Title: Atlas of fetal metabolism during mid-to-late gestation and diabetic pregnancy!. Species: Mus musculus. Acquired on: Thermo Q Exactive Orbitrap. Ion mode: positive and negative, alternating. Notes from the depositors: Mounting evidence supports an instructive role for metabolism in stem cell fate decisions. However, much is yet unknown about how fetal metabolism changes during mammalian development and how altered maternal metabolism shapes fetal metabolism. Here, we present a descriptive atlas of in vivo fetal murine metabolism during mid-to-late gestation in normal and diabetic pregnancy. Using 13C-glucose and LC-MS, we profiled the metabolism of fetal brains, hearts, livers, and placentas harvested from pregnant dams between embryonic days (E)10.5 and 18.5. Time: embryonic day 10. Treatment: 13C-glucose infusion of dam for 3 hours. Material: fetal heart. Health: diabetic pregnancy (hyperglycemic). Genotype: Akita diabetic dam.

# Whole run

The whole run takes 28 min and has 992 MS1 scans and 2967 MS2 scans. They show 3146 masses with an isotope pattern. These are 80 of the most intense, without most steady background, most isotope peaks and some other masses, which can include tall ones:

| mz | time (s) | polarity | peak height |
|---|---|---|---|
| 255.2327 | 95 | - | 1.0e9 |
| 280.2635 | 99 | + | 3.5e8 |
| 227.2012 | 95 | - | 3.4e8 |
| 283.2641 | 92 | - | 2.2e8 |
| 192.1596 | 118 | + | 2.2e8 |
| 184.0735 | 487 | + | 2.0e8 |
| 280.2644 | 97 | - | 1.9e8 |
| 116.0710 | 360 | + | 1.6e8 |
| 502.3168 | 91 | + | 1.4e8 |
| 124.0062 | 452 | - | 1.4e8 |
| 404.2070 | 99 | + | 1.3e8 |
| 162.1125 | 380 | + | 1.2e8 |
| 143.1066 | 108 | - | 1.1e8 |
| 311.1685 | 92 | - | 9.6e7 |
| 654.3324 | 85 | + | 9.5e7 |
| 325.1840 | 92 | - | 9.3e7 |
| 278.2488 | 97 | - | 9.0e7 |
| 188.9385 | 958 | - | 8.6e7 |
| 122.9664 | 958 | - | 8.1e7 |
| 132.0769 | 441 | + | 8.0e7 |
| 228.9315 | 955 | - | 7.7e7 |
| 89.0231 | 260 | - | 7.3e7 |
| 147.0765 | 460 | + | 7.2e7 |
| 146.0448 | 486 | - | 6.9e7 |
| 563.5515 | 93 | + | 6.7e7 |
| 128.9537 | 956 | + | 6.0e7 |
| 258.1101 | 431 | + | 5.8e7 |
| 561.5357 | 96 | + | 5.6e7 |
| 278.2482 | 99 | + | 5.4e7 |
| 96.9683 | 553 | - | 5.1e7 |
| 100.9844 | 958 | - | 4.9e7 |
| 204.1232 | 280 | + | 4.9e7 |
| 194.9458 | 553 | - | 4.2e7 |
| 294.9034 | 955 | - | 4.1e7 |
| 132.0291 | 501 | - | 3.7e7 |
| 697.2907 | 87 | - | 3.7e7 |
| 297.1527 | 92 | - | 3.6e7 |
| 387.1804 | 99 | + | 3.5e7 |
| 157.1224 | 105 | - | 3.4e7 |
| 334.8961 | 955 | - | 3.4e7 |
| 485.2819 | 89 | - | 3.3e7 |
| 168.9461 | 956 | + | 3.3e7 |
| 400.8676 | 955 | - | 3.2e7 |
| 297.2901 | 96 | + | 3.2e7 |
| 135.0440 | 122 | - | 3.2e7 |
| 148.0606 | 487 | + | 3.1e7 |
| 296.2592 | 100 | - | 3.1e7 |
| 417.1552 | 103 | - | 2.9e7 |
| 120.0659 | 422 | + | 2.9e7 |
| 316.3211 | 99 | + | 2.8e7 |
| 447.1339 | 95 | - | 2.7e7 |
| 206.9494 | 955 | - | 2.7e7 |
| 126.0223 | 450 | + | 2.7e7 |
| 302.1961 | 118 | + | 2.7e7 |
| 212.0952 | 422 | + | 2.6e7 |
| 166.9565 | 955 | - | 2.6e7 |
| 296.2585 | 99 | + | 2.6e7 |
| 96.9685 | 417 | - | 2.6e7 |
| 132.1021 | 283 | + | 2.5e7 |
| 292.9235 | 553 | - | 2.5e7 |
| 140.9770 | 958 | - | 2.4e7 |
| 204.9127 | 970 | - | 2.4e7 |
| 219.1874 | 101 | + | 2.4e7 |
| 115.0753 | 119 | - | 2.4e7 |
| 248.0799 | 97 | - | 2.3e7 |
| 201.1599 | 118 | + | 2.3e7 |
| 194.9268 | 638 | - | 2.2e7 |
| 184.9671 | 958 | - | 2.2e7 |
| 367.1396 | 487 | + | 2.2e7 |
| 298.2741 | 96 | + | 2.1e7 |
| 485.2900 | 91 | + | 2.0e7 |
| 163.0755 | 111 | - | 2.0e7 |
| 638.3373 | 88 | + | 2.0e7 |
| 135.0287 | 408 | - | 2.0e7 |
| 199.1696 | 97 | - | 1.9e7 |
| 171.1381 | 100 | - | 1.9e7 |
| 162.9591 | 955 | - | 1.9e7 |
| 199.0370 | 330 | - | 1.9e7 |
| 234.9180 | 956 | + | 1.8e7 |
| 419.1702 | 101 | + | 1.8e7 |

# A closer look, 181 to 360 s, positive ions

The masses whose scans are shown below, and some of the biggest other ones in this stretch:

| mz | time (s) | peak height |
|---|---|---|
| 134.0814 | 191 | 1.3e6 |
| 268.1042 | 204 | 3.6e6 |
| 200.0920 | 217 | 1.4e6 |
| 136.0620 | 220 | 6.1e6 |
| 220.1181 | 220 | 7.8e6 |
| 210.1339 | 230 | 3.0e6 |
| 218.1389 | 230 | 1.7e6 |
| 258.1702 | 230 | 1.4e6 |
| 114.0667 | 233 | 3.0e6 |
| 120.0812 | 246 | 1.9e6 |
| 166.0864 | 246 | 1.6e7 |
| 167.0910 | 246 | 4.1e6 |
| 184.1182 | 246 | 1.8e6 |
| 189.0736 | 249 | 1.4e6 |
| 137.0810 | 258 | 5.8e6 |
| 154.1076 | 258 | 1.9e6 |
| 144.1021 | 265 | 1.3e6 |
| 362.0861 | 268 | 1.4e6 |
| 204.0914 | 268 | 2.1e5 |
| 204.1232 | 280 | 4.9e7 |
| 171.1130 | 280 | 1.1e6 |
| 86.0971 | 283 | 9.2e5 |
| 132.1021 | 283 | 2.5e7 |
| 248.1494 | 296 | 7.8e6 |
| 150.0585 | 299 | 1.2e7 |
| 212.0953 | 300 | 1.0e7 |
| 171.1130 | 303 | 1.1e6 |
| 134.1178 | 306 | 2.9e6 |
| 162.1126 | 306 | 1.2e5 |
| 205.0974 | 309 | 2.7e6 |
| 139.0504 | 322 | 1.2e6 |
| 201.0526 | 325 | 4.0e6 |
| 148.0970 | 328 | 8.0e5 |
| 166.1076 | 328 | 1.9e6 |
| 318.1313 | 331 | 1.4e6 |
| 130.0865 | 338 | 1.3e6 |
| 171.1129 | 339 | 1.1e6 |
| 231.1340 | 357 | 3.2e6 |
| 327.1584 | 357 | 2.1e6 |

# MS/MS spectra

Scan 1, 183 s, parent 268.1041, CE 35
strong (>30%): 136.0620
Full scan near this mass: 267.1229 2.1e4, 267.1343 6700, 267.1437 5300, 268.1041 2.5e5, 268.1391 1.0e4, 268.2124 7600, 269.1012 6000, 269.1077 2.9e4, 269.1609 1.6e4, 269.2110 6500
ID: The ion is C10H14N5O4+.
Candidates for C10H13N5O4 [M+H]+, with the chance of each:
0.27 Adenosine, Nc1ncnc2c1ncn2C1OC(CO)C(O)C1O
0.06 2-(hydroxymethyl)-5-(2-imino-1H-purin-9-yl)oxolane-3,4-diol, N=c1nc2c(c[nH]1)ncn2C1OC(CO)C(O)C1O
0.03 2-(6-aminopurin-9-yl)oxane-3,4,5-triol, Nc1ncnc2c1ncn2C1OCC(O)C(O)C1O
0.64 something else
Peaks:
136.0620: C5H6N5+

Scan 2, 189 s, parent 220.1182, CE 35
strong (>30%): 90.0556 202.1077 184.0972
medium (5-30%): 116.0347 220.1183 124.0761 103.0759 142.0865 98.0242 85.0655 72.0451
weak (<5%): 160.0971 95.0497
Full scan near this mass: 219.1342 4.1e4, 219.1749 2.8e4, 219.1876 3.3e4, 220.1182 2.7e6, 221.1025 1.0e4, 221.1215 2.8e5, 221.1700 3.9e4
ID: Level 2: pantothenic acid | C9H17NO5 | [M+H]+ | CC(C)(CO)C(O)C(=O)NCCC(=O)O. Belongs to Organooxygen compounds.
Peaks:
220.1183: C9H18NO5+ (precursor)
202.1077: C9H16NO4+ loss of H2O
184.0972: C9H14NO3+ loss of 2 H2O
160.0971: C7H14NO3+ (*CNC(=O)C(O)C(C)(C)CO)
142.0865: C7H12NO2+ loss of C2H6O3
124.0761: C7H10NO+
116.0347: C4H6NO3+ (*C(=O)NCCC(=O)O)
103.0759: C5H11O2+ (*C(O)C(C)(C)CO)
98.0242: C4H4NO2+
95.0497: C6H7O+
90.0556: C3H8NO2+
85.0655: C5H9O+
72.0451: C3H6NO+

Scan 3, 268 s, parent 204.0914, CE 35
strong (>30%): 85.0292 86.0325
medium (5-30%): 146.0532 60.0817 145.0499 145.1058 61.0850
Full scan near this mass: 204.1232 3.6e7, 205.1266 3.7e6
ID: By mass alone: 60.0817 C3H10N+. The spectrum may be mixed.

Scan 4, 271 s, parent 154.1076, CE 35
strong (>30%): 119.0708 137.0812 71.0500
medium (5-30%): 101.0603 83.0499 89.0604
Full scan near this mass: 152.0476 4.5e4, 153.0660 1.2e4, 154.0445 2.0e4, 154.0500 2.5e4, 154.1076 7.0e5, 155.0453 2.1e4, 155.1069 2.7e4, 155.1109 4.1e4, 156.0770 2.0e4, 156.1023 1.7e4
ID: Likely Pentaerythritol, OCC(CO)(CO)CO (C5H12O4, [M+NH4]+). Likely class: Organooxygen compounds.
Candidates for C5H12O4 [M+NH4]+, with the chance of each:
0.74 Pentaerythritol, OCC(CO)(CO)CO
0.03 2-Methylerythritol, CC(O)(CO)C(O)CO
0.23 something else
Peaks:
137.0812: C5H13O4+ loss of NH3
119.0708: C5H11O3+ loss of H2O + NH3
101.0603: C5H9O2+ loss of 2 H2O + NH3
89.0604: C4H9O2+
83.0499: C5H7O+
71.0500: C4H7O+

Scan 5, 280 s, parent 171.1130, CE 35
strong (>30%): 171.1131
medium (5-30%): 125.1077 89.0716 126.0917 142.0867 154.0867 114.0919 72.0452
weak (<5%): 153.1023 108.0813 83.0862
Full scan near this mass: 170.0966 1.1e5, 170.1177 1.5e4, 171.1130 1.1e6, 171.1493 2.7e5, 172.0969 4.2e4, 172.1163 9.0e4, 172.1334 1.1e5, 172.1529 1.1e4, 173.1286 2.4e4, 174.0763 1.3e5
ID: The ion is C8H15N2O2+.
Candidates for C8H14N2O2 [M+H]+, with the chance of each:
0.10 1,5-diazecane-2,6-dione, O=C1CCCCNC(=O)CCN1
0.90 something else
Peaks:
171.1131: C8H15N2O2+ (precursor)
154.0867: C8H12NO2+ loss of NH3
153.1023: C8H13N2O+ loss of H2O
142.0867: C7H12NO2+ loss of CH3N
126.0917: C7H12NO+ loss of CH3NO
125.1077: C7H13N2+ loss of CH2O2
114.0919: C6H12NO+ loss of C2H3NO
108.0813: C7H10N+ loss of CH5NO2
89.0716: C3H9N2O+ loss of C5H6O
83.0862: C6H11+ loss of C2H4N2O2
72.0452: C3H6NO+ loss of C5H9NO

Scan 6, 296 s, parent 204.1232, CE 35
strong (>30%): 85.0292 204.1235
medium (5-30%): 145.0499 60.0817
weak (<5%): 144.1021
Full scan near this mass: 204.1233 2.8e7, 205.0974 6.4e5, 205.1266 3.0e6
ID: The ion is C9H18NO4+. Likely class: Carboxylic acids and derivatives.
Peaks:
204.1235: C9H18NO4+ (precursor)
145.0499: C6H9O4+ loss of C3H9N
144.1021: C7H14NO2+ loss of C2H4O2
85.0292: C4H5O2+
60.0817: C3H10N+

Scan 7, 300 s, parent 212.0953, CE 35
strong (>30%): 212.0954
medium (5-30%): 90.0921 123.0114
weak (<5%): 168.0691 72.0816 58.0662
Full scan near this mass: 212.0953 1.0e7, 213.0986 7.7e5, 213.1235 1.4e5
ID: The ion is C7H18NO4S+. Likely class: Organic sulfonic acids and derivatives.
Peaks:
212.0954: C7H18NO4S+ (precursor)
168.0691: C5H14NO3S+ loss of C2H4O
123.0114: C3H7O3S+ loss of C4H11NO
90.0921: C4H12NO+
72.0816: C4H10N+
58.0662: C3H8N+

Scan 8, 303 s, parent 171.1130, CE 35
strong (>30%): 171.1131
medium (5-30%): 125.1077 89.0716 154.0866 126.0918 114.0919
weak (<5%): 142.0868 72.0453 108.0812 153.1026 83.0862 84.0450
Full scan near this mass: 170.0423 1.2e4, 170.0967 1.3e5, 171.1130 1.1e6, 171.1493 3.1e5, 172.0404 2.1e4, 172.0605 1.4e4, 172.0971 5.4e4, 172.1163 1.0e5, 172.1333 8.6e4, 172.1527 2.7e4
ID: The ion is C8H15N2O2+.
Candidates for C8H14N2O2 [M+H]+, with the chance of each:
0.10 1,5-diazecane-2,6-dione, O=C1CCCCNC(=O)CCN1
0.90 something else
Peaks:
171.1131: C8H15N2O2+ (precursor)
154.0866: C8H12NO2+ loss of NH3
153.1026: C8H13N2O+ loss of H2O
142.0868: C7H12NO2+ loss of CH3N
126.0918: C7H12NO+ loss of CH3NO
125.1077: C7H13N2+ loss of CH2O2
114.0919: C6H12NO+ loss of C2H3NO
108.0812: C7H10N+ loss of CH5NO2
89.0716: C3H9N2O+ loss of C5H6O
84.0450: C4H6NO+ loss of C4H9NO
83.0862: C6H11+ loss of C2H4N2O2
72.0453: C3H6NO+ loss of C5H9NO

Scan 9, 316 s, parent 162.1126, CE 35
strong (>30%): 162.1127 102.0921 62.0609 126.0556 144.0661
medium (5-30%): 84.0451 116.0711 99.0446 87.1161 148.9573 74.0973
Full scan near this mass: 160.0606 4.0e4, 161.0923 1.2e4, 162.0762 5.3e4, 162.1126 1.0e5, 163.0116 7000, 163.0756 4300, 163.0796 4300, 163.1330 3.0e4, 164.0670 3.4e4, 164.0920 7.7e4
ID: The ion is C7H16NO3+.
Peaks:
162.1127: C7H16NO3+ (precursor)
116.0711: C5H10NO2+ loss of C2H6O
102.0921: C5H12NO+ loss of C2H4O2
99.0446: C5H7O2+
84.0451: C4H6NO+
74.0973: C4H12N+ loss of C3H4O3
62.0609: C2H8NO+

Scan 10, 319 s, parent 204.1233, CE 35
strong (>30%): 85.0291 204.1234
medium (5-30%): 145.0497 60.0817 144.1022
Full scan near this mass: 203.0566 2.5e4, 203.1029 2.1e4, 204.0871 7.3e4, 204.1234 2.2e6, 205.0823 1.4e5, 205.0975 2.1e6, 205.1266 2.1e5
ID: The ion is C9H18NO4+. Likely class: Carboxylic acids and derivatives.
Peaks:
204.1234: C9H18NO4+ (precursor)
145.0497: C6H9O4+ loss of C3H9N
144.1022: C7H14NO2+ loss of C2H4O2
85.0291: C4H5O2+
60.0817: C3H10N+

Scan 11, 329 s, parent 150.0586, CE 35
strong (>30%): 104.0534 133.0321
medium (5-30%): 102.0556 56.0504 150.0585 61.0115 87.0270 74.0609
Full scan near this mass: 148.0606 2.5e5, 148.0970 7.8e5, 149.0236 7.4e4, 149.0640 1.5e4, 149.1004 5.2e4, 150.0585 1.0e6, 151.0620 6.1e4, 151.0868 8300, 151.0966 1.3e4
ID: [M+H]+, C5H11NO2S, CSCCC(N)C(=O)O, Methionine [level 2]. Belongs to Organic acids and derivatives > Carboxylic acids and derivatives.
Peaks:
150.0585: C5H12NO2S+ (precursor)
133.0321: C5H9O2S+ loss of NH3
104.0534: C4H10NS+ loss of CH2O2
102.0556: C4H8NO2+ loss of CH4S
87.0270: C4H7S+ loss of CH5NO2
74.0609: C3H8NO+ loss of C2H4OS
61.0115: C2H5S+ loss of C3H7NO2
56.0504: C3H6N+ loss of C2H6O2S

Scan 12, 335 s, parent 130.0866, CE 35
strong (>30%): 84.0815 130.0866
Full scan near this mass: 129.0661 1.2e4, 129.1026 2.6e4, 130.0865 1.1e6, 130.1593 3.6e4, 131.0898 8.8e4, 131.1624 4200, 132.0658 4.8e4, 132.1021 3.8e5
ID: Likely formula C6H11NO2 ([M+H]+, ion C6H12NO2+). Likely class: Carboxylic acids and derivatives.
Candidates for C6H11NO2 [M+H]+, with the chance of each:
0.31 Pipecolic acid, O=C(O)C1CCCCN1
0.69 something else
Peaks:
130.0866: C6H12NO2+ (precursor)
84.0815: C5H10N+ loss of CH2O2

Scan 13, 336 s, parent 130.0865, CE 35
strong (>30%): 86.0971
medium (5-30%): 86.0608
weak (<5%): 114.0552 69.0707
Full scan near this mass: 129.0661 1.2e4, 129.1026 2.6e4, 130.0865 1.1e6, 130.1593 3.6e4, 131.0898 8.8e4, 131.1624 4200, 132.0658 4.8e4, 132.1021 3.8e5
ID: The ion is C6H12NO2+.
Peaks:
114.0552: C5H8NO2+ loss of CH4
86.0971: C5H12N+ loss of CO2
86.0608: C4H8NO+ loss of C2H4O
69.0707: C5H9+ loss of CH3NO2

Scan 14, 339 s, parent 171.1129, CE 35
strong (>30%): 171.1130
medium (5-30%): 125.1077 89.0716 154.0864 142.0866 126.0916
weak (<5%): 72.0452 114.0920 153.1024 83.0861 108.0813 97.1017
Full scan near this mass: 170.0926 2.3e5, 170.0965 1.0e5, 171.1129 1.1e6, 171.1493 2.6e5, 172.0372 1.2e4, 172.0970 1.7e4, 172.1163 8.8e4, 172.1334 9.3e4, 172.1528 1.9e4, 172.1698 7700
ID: The ion is C8H15N2O2+.
Candidates for C8H14N2O2 [M+H]+, with the chance of each:
0.10 1,5-diazecane-2,6-dione, O=C1CCCCNC(=O)CCN1
0.90 something else
Peaks:
171.1130: C8H15N2O2+ (precursor)
154.0864: C8H12NO2+ loss of NH3
153.1024: C8H13N2O+ loss of H2O
142.0866: C7H12NO2+ loss of CH3N
126.0916: C7H12NO+ loss of CH3NO
125.1077: C7H13N2+ loss of CH2O2
114.0920: C6H12NO+ loss of C2H3NO
108.0813: C7H10N+ loss of CH5NO2
97.1017: C7H13+ loss of CH2N2O2
89.0716: C3H9N2O+ loss of C5H6O
83.0861: C6H11+ loss of C2H4N2O2
72.0452: C3H6NO+ loss of C5H9NO

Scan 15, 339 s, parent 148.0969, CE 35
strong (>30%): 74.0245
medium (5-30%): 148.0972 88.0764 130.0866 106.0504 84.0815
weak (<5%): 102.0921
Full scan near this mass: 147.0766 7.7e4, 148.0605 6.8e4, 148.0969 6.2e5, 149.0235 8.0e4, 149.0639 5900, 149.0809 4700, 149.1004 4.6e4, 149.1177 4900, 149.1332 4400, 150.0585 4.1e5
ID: The ion is C6H14NO3+. Likely class: Carboxylic acids and derivatives.
Peaks:
148.0972: C6H14NO3+ (precursor)
130.0866: C6H12NO2+ loss of H2O
106.0504: C3H8NO3+ loss of C3H6
102.0921: C5H12NO+ loss of CH2O2
88.0764: C4H10NO+ loss of C2H4O2
84.0815: C5H10N+ loss of CH2O2 + H2O
74.0245: C2H4NO2+ loss of C4H10O

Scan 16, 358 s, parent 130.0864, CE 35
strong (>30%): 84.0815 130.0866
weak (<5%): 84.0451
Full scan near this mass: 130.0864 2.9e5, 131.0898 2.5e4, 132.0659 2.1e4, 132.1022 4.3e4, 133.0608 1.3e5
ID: Likely formula C6H11NO2 ([M+H]+, ion C6H12NO2+). Likely class: Carboxylic acids and derivatives.
Candidates for C6H11NO2 [M+H]+, with the chance of each:
0.31 Pipecolic acid, O=C(O)C1CCCCN1
0.69 something else
Peaks:
130.0866: C6H12NO2+ (precursor)
84.0815: C5H10N+ loss of CH2O2
84.0451: C4H6NO+ loss of C2H6O

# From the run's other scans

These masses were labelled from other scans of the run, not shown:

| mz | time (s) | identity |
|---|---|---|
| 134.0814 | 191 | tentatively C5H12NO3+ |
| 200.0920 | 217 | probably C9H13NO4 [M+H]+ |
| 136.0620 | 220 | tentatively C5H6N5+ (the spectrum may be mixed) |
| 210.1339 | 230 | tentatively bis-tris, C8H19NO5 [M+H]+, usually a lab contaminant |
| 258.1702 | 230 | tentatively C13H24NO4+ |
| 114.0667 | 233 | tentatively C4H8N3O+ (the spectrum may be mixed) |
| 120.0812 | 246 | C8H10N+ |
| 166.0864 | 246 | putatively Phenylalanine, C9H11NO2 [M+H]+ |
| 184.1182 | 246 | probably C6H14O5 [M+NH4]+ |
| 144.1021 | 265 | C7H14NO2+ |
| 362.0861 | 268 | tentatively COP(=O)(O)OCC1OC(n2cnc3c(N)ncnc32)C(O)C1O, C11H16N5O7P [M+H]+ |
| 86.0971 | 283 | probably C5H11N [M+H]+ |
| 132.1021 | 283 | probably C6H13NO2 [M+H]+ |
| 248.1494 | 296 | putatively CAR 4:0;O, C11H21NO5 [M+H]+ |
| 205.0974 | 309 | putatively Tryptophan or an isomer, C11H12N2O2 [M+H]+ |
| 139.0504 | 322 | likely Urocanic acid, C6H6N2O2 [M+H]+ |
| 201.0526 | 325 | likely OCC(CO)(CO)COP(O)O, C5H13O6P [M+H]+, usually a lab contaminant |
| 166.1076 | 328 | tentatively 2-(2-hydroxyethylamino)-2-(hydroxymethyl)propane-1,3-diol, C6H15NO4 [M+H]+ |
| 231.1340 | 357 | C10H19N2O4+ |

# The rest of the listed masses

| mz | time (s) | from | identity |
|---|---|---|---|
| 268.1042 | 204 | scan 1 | C10H14N5O4+ |
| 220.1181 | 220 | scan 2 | putatively pantothenic acid, C9H17NO5 [M+H]+ |
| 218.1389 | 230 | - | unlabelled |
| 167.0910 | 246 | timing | probably [M+H]+ of the molecule that gives 184.1182 (C6H14O5) |
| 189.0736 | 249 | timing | probably [M+Na]+ of the molecule that gives 184.1182 (C6H14O5) |
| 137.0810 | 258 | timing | probably [M+H]+ of the molecule that gives 154.1076 (likely Pentaerythritol) |
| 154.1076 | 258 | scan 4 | likely Pentaerythritol, C5H12O4 [M+NH4]+ |
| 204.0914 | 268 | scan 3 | unlabelled |
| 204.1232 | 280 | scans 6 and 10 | C9H18NO4+ |
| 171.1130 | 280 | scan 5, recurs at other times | C8H15N2O2+ (perhaps background, or a peak's tail) |
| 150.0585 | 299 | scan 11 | putatively Methionine, C5H11NO2S [M+H]+ |
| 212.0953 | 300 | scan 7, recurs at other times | C7H18NO4S+ (perhaps background, or a peak's tail) |
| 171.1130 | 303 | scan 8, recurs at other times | C8H15N2O2+ (perhaps background, or a peak's tail) |
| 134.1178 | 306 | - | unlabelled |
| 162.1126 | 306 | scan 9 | C7H16NO3+ |
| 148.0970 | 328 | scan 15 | C6H14NO3+ |
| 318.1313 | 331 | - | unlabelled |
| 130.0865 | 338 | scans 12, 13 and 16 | probably C6H11NO2 [M+H]+ |
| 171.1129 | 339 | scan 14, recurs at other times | C8H15N2O2+ (perhaps background, or a peak's tail) |
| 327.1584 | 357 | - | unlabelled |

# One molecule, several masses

- At 246 s, 3 masses probably come from one molecule, C6H14O5: 184.1182 [M+NH4]+, 167.0910 [M+H]+ and 189.0736 [M+Na]+.
- At 258 s, 2 masses probably come from one molecule, likely Pentaerythritol (C5H12O4): 154.1076 [M+NH4]+ and 137.0810 [M+H]+.